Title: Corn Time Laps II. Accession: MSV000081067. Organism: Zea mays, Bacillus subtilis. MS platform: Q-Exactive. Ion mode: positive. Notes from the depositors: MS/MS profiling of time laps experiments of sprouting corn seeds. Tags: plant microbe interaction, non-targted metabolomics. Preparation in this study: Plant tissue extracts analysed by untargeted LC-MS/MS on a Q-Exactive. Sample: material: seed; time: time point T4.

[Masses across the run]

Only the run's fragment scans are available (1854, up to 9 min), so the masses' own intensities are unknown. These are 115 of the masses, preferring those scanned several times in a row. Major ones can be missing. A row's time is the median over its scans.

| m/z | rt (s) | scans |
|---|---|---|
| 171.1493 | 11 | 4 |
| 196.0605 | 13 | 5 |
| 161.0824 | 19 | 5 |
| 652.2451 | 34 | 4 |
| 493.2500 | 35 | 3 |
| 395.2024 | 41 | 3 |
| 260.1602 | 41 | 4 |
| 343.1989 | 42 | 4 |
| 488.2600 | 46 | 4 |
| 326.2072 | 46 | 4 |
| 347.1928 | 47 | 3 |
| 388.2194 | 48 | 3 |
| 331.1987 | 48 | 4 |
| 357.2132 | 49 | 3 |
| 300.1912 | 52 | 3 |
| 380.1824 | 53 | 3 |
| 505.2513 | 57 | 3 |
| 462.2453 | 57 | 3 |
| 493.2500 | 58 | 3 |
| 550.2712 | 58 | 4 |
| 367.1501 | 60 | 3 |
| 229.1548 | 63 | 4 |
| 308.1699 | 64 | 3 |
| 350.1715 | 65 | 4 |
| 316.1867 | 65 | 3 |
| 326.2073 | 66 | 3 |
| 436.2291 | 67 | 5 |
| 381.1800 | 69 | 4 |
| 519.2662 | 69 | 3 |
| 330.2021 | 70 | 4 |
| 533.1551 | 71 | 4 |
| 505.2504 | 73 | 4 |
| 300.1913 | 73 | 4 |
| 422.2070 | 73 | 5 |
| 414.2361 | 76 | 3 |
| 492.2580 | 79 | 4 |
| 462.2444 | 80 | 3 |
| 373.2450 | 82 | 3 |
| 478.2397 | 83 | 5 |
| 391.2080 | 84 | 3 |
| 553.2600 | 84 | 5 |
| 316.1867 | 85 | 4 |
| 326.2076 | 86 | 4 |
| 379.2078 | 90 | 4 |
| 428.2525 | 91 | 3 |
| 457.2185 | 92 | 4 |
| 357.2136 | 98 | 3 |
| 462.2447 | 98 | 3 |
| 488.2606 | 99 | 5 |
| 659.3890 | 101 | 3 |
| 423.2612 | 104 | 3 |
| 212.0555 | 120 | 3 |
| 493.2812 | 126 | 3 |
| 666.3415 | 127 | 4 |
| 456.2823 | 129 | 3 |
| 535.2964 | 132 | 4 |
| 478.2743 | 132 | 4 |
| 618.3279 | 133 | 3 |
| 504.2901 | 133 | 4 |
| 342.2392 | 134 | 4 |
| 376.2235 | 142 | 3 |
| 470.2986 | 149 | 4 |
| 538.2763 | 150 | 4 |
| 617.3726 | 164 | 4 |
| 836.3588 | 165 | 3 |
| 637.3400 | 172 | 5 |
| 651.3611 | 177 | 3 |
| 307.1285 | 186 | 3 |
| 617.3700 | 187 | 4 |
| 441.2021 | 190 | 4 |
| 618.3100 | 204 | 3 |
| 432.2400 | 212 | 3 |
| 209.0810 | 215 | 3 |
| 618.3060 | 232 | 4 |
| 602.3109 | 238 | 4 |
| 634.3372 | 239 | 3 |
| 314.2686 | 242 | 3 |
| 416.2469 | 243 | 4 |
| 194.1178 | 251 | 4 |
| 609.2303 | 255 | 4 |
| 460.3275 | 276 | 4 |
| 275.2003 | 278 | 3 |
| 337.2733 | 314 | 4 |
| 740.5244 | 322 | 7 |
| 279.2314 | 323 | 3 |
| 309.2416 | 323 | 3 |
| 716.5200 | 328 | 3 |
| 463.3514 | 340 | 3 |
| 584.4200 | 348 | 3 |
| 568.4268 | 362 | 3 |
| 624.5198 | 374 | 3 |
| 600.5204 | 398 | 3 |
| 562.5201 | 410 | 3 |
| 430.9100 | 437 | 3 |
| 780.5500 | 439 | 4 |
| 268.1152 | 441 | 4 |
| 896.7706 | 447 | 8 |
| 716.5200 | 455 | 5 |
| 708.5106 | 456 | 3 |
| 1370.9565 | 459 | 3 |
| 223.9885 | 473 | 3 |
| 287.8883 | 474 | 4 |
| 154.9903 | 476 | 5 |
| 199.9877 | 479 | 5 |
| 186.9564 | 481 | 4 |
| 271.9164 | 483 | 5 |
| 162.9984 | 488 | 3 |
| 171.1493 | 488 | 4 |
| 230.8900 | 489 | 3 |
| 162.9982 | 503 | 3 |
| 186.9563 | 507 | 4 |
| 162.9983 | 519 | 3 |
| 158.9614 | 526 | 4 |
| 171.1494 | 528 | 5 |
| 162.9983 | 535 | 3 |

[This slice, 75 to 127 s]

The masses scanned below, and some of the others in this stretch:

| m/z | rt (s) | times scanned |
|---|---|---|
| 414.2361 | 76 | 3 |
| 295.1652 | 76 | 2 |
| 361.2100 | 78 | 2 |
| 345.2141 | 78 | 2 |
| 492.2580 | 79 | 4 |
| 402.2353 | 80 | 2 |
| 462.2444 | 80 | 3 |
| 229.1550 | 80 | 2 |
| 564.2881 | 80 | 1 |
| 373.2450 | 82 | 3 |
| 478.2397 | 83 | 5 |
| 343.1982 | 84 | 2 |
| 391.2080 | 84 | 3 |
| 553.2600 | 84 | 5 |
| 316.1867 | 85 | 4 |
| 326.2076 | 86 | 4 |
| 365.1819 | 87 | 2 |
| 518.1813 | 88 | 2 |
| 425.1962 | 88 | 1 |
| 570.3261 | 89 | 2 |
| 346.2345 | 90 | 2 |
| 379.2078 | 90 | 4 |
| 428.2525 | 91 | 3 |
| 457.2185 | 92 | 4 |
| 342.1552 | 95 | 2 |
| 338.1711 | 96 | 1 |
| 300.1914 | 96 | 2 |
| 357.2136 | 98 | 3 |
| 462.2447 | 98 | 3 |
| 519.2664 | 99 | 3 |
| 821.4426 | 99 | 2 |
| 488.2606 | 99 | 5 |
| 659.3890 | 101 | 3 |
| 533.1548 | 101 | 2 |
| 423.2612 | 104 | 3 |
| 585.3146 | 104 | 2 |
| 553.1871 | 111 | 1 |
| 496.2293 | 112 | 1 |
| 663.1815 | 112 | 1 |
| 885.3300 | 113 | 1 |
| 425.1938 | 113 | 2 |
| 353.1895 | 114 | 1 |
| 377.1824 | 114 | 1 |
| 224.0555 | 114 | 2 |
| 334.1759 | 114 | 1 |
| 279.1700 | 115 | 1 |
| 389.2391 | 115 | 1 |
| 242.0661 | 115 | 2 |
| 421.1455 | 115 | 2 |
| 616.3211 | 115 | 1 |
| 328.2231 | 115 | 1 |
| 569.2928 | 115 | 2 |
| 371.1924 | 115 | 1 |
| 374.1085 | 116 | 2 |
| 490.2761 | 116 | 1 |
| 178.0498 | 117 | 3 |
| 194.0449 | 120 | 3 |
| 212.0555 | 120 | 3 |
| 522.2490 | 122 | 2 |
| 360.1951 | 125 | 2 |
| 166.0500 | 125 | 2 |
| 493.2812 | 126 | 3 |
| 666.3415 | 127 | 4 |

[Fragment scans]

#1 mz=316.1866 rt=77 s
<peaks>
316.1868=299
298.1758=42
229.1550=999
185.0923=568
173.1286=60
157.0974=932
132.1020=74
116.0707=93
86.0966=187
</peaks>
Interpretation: Likely formula C14H25N3O5 ([M+H]+, ion C14H26N3O5+). Confidence 1.00.
Peaks:
- 86.0966 C5H12N+
- 116.0707 C5H10NO2+
- 132.1020 C6H14NO2+
- 157.0974 C7H13N2O2+
- 173.1286 C8H17N2O2+
- 185.0923 C8H13N2O3+
- 229.1550 C11H21N2O3+ loss of C3H5NO2
- 298.1758 C14H24N3O4+ loss of H2O
- 316.1868 precursor

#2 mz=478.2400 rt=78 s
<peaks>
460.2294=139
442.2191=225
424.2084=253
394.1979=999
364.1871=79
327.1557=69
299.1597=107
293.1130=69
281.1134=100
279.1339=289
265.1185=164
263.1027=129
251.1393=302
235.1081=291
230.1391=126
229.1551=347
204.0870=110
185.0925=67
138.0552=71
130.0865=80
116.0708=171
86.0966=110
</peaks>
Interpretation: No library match. No confident formula. Losses from the precursor: H2O to 460.2294, 2 H2O to 442.2191, 3 H2O to 424.2084. Fragments with one fitting formula: 138.0552 C7H8NO2+, 130.0865 C6H12NO2+, 116.0708 C5H10NO2+, 86.0966 C5H12N+.

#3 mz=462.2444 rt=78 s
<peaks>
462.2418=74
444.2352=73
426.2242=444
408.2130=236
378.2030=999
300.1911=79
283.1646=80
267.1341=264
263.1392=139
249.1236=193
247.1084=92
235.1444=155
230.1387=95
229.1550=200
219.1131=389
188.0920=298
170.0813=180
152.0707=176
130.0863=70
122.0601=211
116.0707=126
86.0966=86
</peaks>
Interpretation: Best ion formula, uncertain: C20H36N3O9+. A better scan would help confirm this. Confidence 0.70.
Peaks:
- 86.0966 C5H12N+
- 116.0707 C5H10NO2+
- 122.0601 C7H8NO+
- 130.0863 C6H12NO2+
- 152.0707 C8H10NO2+
- 170.0813 C8H12NO3+
- 188.0920 C8H14NO4+
- 219.1131 C12H15N2O2+
- 229.1550 C11H21N2O3+
- 230.1387 C11H20NO4+
- 235.1444 C13H19N2O2+
- 247.1084 C13H15N2O3+
- 249.1236 C13H17N2O3+
- 267.1341 C13H19N2O4+
- 283.1646 C14H23N2O4+
- 300.1911 C14H26N3O4+
- 378.2030 C19H28N3O5+
- 408.2130 C20H30N3O6+ loss of 3 H2O
- 426.2242 C20H32N3O7+ loss of 2 H2O
- 444.2352 C20H34N3O8+ loss of H2O
- 462.2418 precursor
Ranked candidates for C20H35N3O9 [M+H]+:
- CCC(C)C(NCC(=O)C(O)C(O)C(O)CO)C(=O)N1CCCC1C(=O)NC(C)C(=O)O (in silico) 0.06
- CC(C)CC(NCC(=O)C(O)C(O)C(O)CO)C(=O)N1CCCC1C(=O)NC(C)C(=O)O (in silico) 0.06
- none of these 0.88

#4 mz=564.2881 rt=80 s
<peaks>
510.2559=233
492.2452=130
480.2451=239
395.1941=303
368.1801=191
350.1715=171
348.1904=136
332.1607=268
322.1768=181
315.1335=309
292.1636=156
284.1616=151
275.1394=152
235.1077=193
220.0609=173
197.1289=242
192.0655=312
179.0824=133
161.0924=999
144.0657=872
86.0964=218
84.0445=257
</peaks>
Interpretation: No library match. No confident formula. Losses from the precursor: 3 H2O to 510.2559. Fragments with one fitting formula: 161.0924 C6H13N2O3+, 144.0657 C6H10NO3+, 86.0964 C5H12N+, 84.0445 C4H6NO+. Commonly read as 86.0964 (leucine or isoleucine immonium), 84.0445 (glutamate or glutamine fragment), though other structures fit.

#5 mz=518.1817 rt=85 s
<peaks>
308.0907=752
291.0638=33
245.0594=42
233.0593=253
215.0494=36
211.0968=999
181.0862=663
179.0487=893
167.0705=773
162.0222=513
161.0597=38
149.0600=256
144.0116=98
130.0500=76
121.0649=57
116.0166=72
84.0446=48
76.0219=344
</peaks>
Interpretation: Likely formula C21H31N3O10S ([M+H]+, ion C21H32N3O10S+). Confidence 0.88.
Peaks:
- 76.0219 C2H6NS+
- 84.0446 C4H6NO+
- 116.0166 C4H6NOS+
- 121.0649 C8H9O+
- 130.0500 C5H8NO3+
- 144.0116 C5H6NO2S+
- 149.0600 C9H9O2+
- 162.0222 C5H8NO3S+
- 167.0705 C9H11O3+
- 181.0862 C10H13O3+
- 211.0968 C11H15O4+
Ranked candidates for C21H31N3O10S [M+H]+:
- COc1cc(C(CCO)SCC(NC(=O)CCC(N)C(=O)O)C(=O)NCC(=O)O)cc(OC)c1O (in silico) 0.22
- none of these 0.78

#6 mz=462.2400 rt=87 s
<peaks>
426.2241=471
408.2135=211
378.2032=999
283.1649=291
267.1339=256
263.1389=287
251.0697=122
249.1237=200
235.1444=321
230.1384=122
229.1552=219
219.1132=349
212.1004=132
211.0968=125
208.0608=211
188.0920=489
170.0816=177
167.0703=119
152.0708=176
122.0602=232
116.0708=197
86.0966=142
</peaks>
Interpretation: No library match. No confident formula. Fragments with one fitting formula: 170.0816 C8H12NO3+, 152.0708 C8H10NO2+, 122.0602 C7H8NO+, 116.0708 C5H10NO2+, 86.0966 C5H12N+.

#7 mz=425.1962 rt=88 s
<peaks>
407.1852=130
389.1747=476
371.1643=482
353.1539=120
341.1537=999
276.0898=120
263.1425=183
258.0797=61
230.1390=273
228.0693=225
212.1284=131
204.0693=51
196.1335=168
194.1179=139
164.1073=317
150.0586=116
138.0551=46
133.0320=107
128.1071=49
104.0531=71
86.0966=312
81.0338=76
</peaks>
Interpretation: Best ion formula, uncertain: C17H33N2O8S+. Confidence 0.57.
Peaks:
- 81.0338 C5H5O+
- 86.0966 C5H12N+
- 104.0531 C4H10NS+
- 128.1071 C7H14NO+
- 133.0320 C5H9O2S+
- 138.0551 C7H8NO2+
- 150.0586 C5H12NO2S+
- 164.1073 C10H14NO+
- 194.1179 C11H16NO2+
- 196.1335 C11H18NO2+
- 204.0693 C8H14NO3S+
- 212.1284 C11H18NO3+
- 228.0693 C10H14NO3S+
- 230.1390 C11H20NO4+
- 263.1425 C11H23N2O3S+
- 276.0898 C11H18NO5S+
- 341.1537 C16H25N2O4S+
- 353.1539 C17H25N2O4S+
- 371.1643 C17H27N2O5S+ loss of 3 H2O
- 389.1747 C17H29N2O6S+ loss of 2 H2O
- 407.1852 C17H31N2O7S+ loss of H2O

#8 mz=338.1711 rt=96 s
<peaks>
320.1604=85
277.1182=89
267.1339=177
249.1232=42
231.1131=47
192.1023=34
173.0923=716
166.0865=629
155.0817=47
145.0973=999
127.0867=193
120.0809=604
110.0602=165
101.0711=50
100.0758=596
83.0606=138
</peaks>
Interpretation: Tentatively Thr-Ala-Phe, CC(NC(=O)C(N)C(C)O)C(=O)NC(Cc1ccccc1)C(=O)O or a related isomer (C16H23N3O5, [M+H]+). Confidence 0.51.
Peaks:
- 83.0606 C4H7N2+
- 100.0758 C5H10NO+
- 101.0711 C4H9N2O+
- 110.0602 C6H8NO+
- 120.0809 C8H10N+
- 127.0867 C6H11N2O+
- 145.0973 C6H13N2O2+
- 155.0817 C7H11N2O2+
- 166.0865 C9H12NO2+
- 173.0923 C7H13N2O3+
- 231.1131 C13H15N2O2+
- 249.1232 C13H17N2O3+ loss of C3H7NO2
- 267.1339 C13H19N2O4+ loss of C3H5NO
- 277.1182 C14H17N2O4+ loss of C2H7NO
- 320.1604 C16H22N3O4+ loss of H2O
Ranked candidates for C16H23N3O5 [M+H]+:
- Thr-Ala-Phe, CC(NC(=O)C(N)C(C)O)C(=O)NC(Cc1ccccc1)C(=O)O 0.27
- Ala-Thr-Phe, CC(N)C(=O)NC(C(=O)NC(Cc1ccccc1)C(=O)O)C(C)O 0.05
- none of these 0.68

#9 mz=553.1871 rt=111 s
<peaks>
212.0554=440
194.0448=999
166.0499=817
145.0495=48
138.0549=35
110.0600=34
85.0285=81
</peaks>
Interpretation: Tentatively DIBOA dihexose, COc1ccc2c(c1)OC(OC1OC(CO)C(O)C(OC3OC(CO)C(O)C(O)C3O)C1O)C(=O)N2O or a related isomer (C21H29NO15, [M+NH4]+). Confidence 0.53. Class: Benzoxazines.
Peaks:
- 85.0285 C4H5O2+
- 145.0495 C6H9O4+
- 166.0499 C8H8NO3+
- 194.0448 C9H8NO4+
- 212.0554 C9H10NO5+
Ranked candidates for C21H29NO15 [M+NH4]+:
- DIBOA dihexose, COc1ccc2c(c1)OC(OC1OC(CO)C(O)C(OC3OC(CO)C(O)C(O)C3O)C1O)C(=O)N2O 0.26
- COc1ccc2c(c1)OC(OC1OC(CO)C(O)C(O)C1O)C(=O)N2OC1OC(CO)C(O)C(O)C1O 0.13
- COc1ccc2c(c1)OC(OC1OC(COC3OC(CO)C(O)C(O)C3O)C(O)C(O)C1O)C(=O)N2O (in silico) 0.05
- COc1ccc2c(c1)OC(OC1OC(CO)C(OC3OC(CO)C(O)C(O)C3O)C(O)C1O)C(=O)N2O (in silico) 0.03
- DIMBOA + O-Hex-Hex, COc1ccc2c(c1)OC(OC1OC(CO)C(O)C(O)C1OC1OC(CO)C(O)C(O)C1O)C(=O)N2O (in silico) 0.03
- none of these 0.50

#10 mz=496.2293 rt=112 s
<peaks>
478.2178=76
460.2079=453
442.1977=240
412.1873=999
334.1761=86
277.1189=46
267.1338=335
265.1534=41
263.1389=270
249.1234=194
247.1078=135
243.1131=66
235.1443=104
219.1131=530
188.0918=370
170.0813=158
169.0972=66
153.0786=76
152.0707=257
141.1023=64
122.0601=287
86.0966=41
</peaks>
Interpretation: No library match. Ranked ion formulas (unconfirmed): C23H34N3O9+ 0.39. Losses from the precursor: 2 H2O to 460.2079, 3 H2O to 442.1977. Fragments with one fitting formula: 170.0813 C8H12NO3+, 152.0707 C8H10NO2+, 141.1023 C7H13N2O+.

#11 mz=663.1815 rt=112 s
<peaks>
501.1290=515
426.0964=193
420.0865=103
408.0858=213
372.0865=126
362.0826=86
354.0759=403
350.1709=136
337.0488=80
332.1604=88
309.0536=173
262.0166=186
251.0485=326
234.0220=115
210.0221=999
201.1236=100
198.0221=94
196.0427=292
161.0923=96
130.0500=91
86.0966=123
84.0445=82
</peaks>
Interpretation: Best ion formula, uncertain: C25H35N4O15S+. Confidence 0.81.
Peaks:
- 84.0445 C4H6NO+
- 86.0966 C5H12N+
- 130.0500 C5H8NO3+
- 161.0923 C6H13N2O3+
- 196.0427 C9H10NO2S+
- 198.0221 C8H8NO3S+
- 201.1236 C9H17N2O3+
- 210.0221 C9H8NO3S+
- 234.0220 C11H8NO3S+
- 332.1604 C17H22N3O4+
- 350.1709 C17H24N3O5+
- 408.0858 C17H18N3O7S+
- 426.0964 C17H20N3O8S+
- 501.1290 C19H25N4O10S+

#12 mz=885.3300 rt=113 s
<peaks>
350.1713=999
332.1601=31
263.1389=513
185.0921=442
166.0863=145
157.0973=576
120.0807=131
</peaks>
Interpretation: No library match. No confident formula. Fragments with one fitting formula: 157.0973 C7H13N2O2+, 120.0807 C8H10N+.

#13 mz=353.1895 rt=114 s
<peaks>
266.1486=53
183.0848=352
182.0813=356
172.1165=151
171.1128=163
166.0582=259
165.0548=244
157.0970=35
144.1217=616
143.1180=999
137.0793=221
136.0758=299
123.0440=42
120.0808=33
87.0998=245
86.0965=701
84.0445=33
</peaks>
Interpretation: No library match. No confident formula. Fragments with one fitting formula: 143.1180 C7H15N2O+, 136.0758 C8H10NO+, 86.0965 C5H12N+. Commonly read as 136.0758 (tyrosine immonium), 86.0965 (leucine or isoleucine immonium), though other structures fit.

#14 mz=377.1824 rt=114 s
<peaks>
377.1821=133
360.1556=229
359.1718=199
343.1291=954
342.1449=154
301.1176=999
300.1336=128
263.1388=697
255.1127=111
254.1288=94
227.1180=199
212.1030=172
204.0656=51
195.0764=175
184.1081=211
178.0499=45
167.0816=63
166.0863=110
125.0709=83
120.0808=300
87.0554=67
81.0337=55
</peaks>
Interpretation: Tentatively Asn-Pro-Phe, NC(=O)CC(N)C(=O)N1CCCC1C(=O)NC(Cc1ccccc1)C(=O)O or a related isomer (C18H24N4O5, [M+H]+). Confidence 0.60.
Peaks:
- 81.0337 C5H5O+
- 87.0554 C3H7N2O+
- 120.0808 C8H10N+
- 125.0709 C6H9N2O+
- 166.0863 C9H12NO2+
- 167.0816 C8H11N2O2+
- 178.0499 C9H8NO3+
- 184.1081 C8H14N3O2+
- 195.0764 C9H11N2O3+
- 204.0656 C11H10NO3+
- 212.1030 C9H14N3O3+
- 227.1180 C14H15N2O+
- 254.1288 C15H16N3O+
- 255.1127 C15H15N2O2+
- 263.1388 C14H19N2O3+
- 300.1336 C16H18N3O3+ loss of C2H7NO2
- 301.1176 C16H17N2O4+ loss of C2H8N2O
- 342.1449 C18H20N3O4+ loss of H2O + NH3
- 359.1718 C18H23N4O4+ loss of H2O
- 360.1556 C18H22N3O5+ loss of NH3
- 377.1821 precursor

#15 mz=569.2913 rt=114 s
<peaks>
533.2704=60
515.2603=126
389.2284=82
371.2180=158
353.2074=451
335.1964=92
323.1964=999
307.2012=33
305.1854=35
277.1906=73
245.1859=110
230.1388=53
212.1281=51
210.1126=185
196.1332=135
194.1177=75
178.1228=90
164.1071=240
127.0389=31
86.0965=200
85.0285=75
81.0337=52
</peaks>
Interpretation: Best ion formula, uncertain: C23H42N6NaO9+. This ion alone may not settle the call. Confidence 0.53.
Peaks:
- 81.0337 C5H5O+
- 85.0285 C4H5O2+
- 86.0965 C5H12N+
- 164.1071 C10H14NO+
- 178.1228 C11H16NO+
- 194.1177 C11H16NO2+
- 196.1332 C11H18NO2+
- 210.1126 C11H16NO3+
- 212.1281 C11H18NO3+
- 245.1859 C12H25N2O3+
- 277.1906 C16H25N2O2+
- 323.1964 C17H27N2O4+
- 335.1964 C18H27N2O4+

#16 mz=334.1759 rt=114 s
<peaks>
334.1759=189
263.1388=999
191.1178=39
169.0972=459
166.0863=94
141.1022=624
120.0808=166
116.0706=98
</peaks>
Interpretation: [M+H]+ of C17H23N3O4; probably Ala-Pro-Phe, CC(N)C(=O)N1CCCC1C(=O)NC(Cc1ccccc1)C(=O)O or a near isomer. Confidence 0.74.
Peaks:
- 116.0706 C5H10NO2+
- 120.0808 C8H10N+
- 141.1022 C7H13N2O+
- 166.0863 C9H12NO2+
- 169.0972 C8H13N2O2+
- 263.1388 C14H19N2O3+ loss of C3H5NO
- 334.1759 precursor

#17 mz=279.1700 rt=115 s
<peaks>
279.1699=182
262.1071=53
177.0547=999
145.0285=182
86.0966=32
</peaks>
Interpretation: [M+H]+ of C15H22N2O3; best candidate, uncertain: Feruloylcadaverine, COc1cc(C=CC(=O)NCCCCCN)ccc1O. Confidence 0.62.
Peaks:
- 145.0285 C9H5O2+
- 177.0547 C10H9O3+
- 279.1699 precursor
Ranked candidates for C15H22N2O3 [M+H]+:
- Feruloylcadaverine, COc1cc(C=CC(=O)NCCCCCN)ccc1O 0.62
- none of these 0.38

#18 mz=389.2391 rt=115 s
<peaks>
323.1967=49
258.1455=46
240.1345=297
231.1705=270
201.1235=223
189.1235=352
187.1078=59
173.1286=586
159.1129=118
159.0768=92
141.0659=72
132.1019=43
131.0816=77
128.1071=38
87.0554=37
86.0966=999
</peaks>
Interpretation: Likely formula C17H32N4O6 ([M+H]+, ion C17H33N4O6+). Confidence 0.89.
Peaks:
- 86.0966 C5H12N+
- 131.0816 C5H11N2O2+
- 132.1019 C6H14NO2+
- 141.0659 C6H9N2O2+
- 159.0768 C6H11N2O3+
- 159.1129 C7H15N2O2+
- 173.1286 C8H17N2O2+
- 187.1078 C8H15N2O3+
- 189.1235 C8H17N2O3+
- 201.1235 C9H17N2O3+
- 231.1705 C11H23N2O3+
- 240.1345 C11H18N3O3+
- 258.1455 C11H20N3O4+

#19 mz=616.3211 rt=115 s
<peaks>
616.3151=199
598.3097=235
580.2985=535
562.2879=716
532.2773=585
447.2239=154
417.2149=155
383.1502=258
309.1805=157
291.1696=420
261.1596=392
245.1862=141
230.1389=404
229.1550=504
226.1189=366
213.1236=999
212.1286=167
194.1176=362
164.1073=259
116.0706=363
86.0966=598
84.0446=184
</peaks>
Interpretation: Best ion formula, uncertain: C27H46N5O11+. Confidence 0.67.
Peaks:
- 84.0446 C4H6NO+
- 86.0966 C5H12N+
- 116.0706 C5H10NO2+
- 164.1073 C10H14NO+
- 194.1176 C11H16NO2+
- 212.1286 C11H18NO3+
- 213.1236 C10H17N2O3+
- 226.1189 C10H16N3O3+
- 229.1550 C11H21N2O3+
- 230.1389 C11H20NO4+
- 245.1862 C12H25N2O3+
- 261.1596 C15H21N2O2+
- 291.1696 C16H23N2O3+
- 309.1805 C16H25N2O4+
- 417.2149 C23H31NO6+•
- 447.2239 C21H35O10+
- 562.2879 C27H40N5O8+ loss of 3 H2O
- 580.2985 C27H42N5O9+ loss of 2 H2O
- 598.3097 C27H44N5O10+ loss of H2O
- 616.3151 precursor
Ranked candidates for C27H45N5O11 [M+H]+:
- CC(C)CC(NCC(=O)C(O)C(O)C(O)CO)C(=O)NC(CCC(N)=O)C(=O)N1CCCC1C(=O)N1CCCC1C(=O)O (in silico) 0.11
- none of these 0.89

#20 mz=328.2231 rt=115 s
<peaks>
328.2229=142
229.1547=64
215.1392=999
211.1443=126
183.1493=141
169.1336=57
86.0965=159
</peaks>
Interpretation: Likely formula C16H29N3O4 ([M+H]+, ion C16H30N3O4+). Confidence 0.98.
Peaks:
- 86.0965 C5H12N+
- 169.1336 C9H17N2O+
- 183.1493 C10H19N2O+
- 211.1443 C11H19N2O2+
- 215.1392 C10H19N2O3+
- 229.1547 C11H21N2O3+ loss of C5H9NO
- 328.2229 precursor
Ranked candidates for C16H29N3O4 [M+H]+:
- Ile-Pro-Val, CCC(C)C(N)C(=O)N1CCCC1C(=O)NC(C(=O)O)C(C)C 0.28
- Leu-Pro-Val, CC(C)CC(N)C(=O)N1CCCC1C(=O)NC(C(=O)O)C(C)C 0.14
- Diprotin B, CC(C)CC(NC(=O)C1CCCN1C(=O)C(N)C(C)C)C(=O)O 0.08
- CCC(C)C(NC(=O)C1CCCN1C(=O)C(N)C(C)C)C(=O)O 0.06
- none of these 0.44

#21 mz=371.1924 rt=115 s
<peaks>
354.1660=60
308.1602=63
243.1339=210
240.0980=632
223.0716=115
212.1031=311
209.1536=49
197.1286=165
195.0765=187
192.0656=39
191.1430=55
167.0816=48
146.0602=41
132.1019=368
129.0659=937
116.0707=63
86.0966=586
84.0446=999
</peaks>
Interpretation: Likely formula C16H26N4O6 ([M+H]+, ion C16H27N4O6+). Confidence 0.82.
Peaks:
- 84.0446 C4H6NO+
- 86.0966 C5H12N+
- 116.0707 C5H10NO2+
- 129.0659 C5H9N2O2+
- 132.1019 C6H14NO2+
- 146.0602 C9H8NO+
- 167.0816 C8H11N2O2+
- 191.1430 C13H19O+
- 195.0765 C9H11N2O3+
- 197.1286 C10H17N2O2+
- 209.1536 C13H21O2+
- 212.1031 C9H14N3O3+
- 223.0716 C10H11N2O4+
- 240.0980 C10H14N3O4+
- 243.1339 C11H19N2O4+
- 308.1602 C15H22N3O4+ loss of CH5NO2
- 354.1660 C16H24N3O6+ loss of NH3
Ranked candidates for C16H26N4O6 [M+H]+:
- CC(C)CC(NC(=O)C(CCC(N)=O)NC(=O)C1CCC(=O)N1)C(=O)O (in silico) 0.09
- CCC(C)C(NC(=O)C(CCC(N)=O)NC(=O)C1CCC(=O)N1)C(=O)O (in silico) 0.03
- none of these 0.88

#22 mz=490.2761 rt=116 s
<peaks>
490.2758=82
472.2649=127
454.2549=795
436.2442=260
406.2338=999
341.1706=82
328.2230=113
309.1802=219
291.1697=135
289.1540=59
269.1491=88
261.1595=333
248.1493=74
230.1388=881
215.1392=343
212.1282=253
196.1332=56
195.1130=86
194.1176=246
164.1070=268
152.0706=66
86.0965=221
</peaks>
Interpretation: Likely formula C22H39N3O9 ([M+H]+, ion C22H40N3O9+). Confidence 0.79. Class: Carboxylic acids and derivatives.
Peaks:
- 86.0965 C5H12N+
- 152.0706 C8H10NO2+
- 164.1070 C10H14NO+
- 194.1176 C11H16NO2+
- 195.1130 C10H15N2O2+
- 196.1332 C11H18NO2+
- 212.1282 C11H18NO3+
- 215.1392 C10H19N2O3+
- 230.1388 C11H20NO4+
- 248.1493 C11H22NO5+
- 261.1595 C15H21N2O2+
- 269.1491 C13H21N2O4+
- 309.1802 C16H25N2O4+
- 328.2230 C16H30N3O4+
- 341.1706 C16H25N2O6+
- 406.2338 C21H32N3O5+
- 436.2442 C22H34N3O6+ loss of 3 H2O
- 454.2549 C22H36N3O7+ loss of 2 H2O
- 472.2649 C22H38N3O8+ loss of H2O
- 490.2758 precursor

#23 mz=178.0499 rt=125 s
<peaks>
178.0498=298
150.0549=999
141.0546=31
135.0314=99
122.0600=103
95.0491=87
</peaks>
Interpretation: Likely formula C9H7NO3 ([M+H]+, ion C9H8NO3+). Confidence 0.82.
Peaks:
- 95.0491 C6H7O+ loss of C3HNO2
- 122.0600 C7H8NO+ loss of C2O2
- 150.0549 C8H8NO2+ loss of CO
- 178.0498 precursor
Ranked candidates for C9H7NO3 [M+H]+:
- 5-Methoxyisatin, COc1ccc2c(c1)C(=O)C(=O)N2 0.18
- none of these 0.82

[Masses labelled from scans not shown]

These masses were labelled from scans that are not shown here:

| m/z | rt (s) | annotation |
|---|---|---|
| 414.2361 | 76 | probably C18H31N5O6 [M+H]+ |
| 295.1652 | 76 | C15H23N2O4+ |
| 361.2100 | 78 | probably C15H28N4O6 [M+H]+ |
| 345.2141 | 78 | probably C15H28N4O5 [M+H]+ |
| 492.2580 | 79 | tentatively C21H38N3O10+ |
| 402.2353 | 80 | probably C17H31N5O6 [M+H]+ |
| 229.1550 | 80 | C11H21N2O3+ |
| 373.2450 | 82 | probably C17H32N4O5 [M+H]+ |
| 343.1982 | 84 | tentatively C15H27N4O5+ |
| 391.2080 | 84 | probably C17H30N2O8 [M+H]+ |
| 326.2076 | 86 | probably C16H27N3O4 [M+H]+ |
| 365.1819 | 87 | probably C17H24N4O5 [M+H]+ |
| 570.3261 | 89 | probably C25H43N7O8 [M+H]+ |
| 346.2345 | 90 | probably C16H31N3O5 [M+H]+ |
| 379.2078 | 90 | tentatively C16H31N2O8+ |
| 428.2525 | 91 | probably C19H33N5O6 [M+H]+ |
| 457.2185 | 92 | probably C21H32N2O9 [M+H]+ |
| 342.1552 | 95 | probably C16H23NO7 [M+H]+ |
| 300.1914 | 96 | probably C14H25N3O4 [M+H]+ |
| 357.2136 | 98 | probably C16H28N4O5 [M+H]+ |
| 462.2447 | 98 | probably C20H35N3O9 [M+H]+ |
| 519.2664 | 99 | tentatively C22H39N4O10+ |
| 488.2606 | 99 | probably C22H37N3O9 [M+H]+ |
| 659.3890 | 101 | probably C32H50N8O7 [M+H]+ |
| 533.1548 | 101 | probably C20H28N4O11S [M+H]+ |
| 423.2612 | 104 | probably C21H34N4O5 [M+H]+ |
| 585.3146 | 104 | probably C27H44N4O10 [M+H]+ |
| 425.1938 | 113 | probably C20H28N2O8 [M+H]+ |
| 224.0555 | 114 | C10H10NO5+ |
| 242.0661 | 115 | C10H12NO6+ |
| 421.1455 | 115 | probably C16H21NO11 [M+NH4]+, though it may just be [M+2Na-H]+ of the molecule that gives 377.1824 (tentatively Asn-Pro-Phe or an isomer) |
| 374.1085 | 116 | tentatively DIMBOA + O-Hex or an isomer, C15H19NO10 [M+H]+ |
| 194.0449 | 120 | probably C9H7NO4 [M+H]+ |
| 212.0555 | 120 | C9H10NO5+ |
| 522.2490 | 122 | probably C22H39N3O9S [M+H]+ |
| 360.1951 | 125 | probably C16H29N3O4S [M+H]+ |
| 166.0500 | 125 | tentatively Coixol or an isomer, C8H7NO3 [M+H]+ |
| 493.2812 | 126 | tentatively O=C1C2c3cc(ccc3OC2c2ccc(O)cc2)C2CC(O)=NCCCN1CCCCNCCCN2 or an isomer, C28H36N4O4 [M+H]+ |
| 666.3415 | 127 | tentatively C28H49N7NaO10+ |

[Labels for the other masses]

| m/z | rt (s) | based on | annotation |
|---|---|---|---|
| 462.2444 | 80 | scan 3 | tentatively C20H36N3O9+ |
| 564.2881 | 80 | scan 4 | unknown |
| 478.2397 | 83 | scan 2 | unknown |
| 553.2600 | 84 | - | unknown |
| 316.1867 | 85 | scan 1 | probably C14H25N3O5 [M+H]+ |
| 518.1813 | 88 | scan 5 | probably C21H31N3O10S [M+H]+ |
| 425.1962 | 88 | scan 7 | tentatively C17H33N2O8S+ |
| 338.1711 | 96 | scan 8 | tentatively Thr-Ala-Phe or an isomer, C16H23N3O5 [M+H]+ |
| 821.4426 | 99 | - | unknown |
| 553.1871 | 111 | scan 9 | tentatively DIBOA dihexose or an isomer, C21H29NO15 [M+NH4]+ |
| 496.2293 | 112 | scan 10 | unknown |
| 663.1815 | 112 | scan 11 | tentatively C25H35N4O15S+ |
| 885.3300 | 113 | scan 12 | unknown |
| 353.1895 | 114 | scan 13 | unknown |
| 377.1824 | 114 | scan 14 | tentatively Asn-Pro-Phe or an isomer, C18H24N4O5 [M+H]+ |
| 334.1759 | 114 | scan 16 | likely Ala-Pro-Phe or an isomer, C17H23N3O4 [M+H]+ |
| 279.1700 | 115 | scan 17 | tentatively Feruloylcadaverine, C15H22N2O3 [M+H]+ |
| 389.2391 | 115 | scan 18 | probably C17H32N4O6 [M+H]+ |
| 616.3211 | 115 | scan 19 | tentatively C27H46N5O11+ |
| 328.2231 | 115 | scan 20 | probably C16H29N3O4 [M+H]+ |
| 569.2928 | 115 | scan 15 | tentatively C23H42N6NaO9+ |
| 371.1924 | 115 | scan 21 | probably C16H26N4O6 [M+H]+ |
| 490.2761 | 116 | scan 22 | probably C22H39N3O9 [M+H]+ |
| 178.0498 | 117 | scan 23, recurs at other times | probably C9H7NO3 [M+H]+ (perhaps background, or a peak's tail) |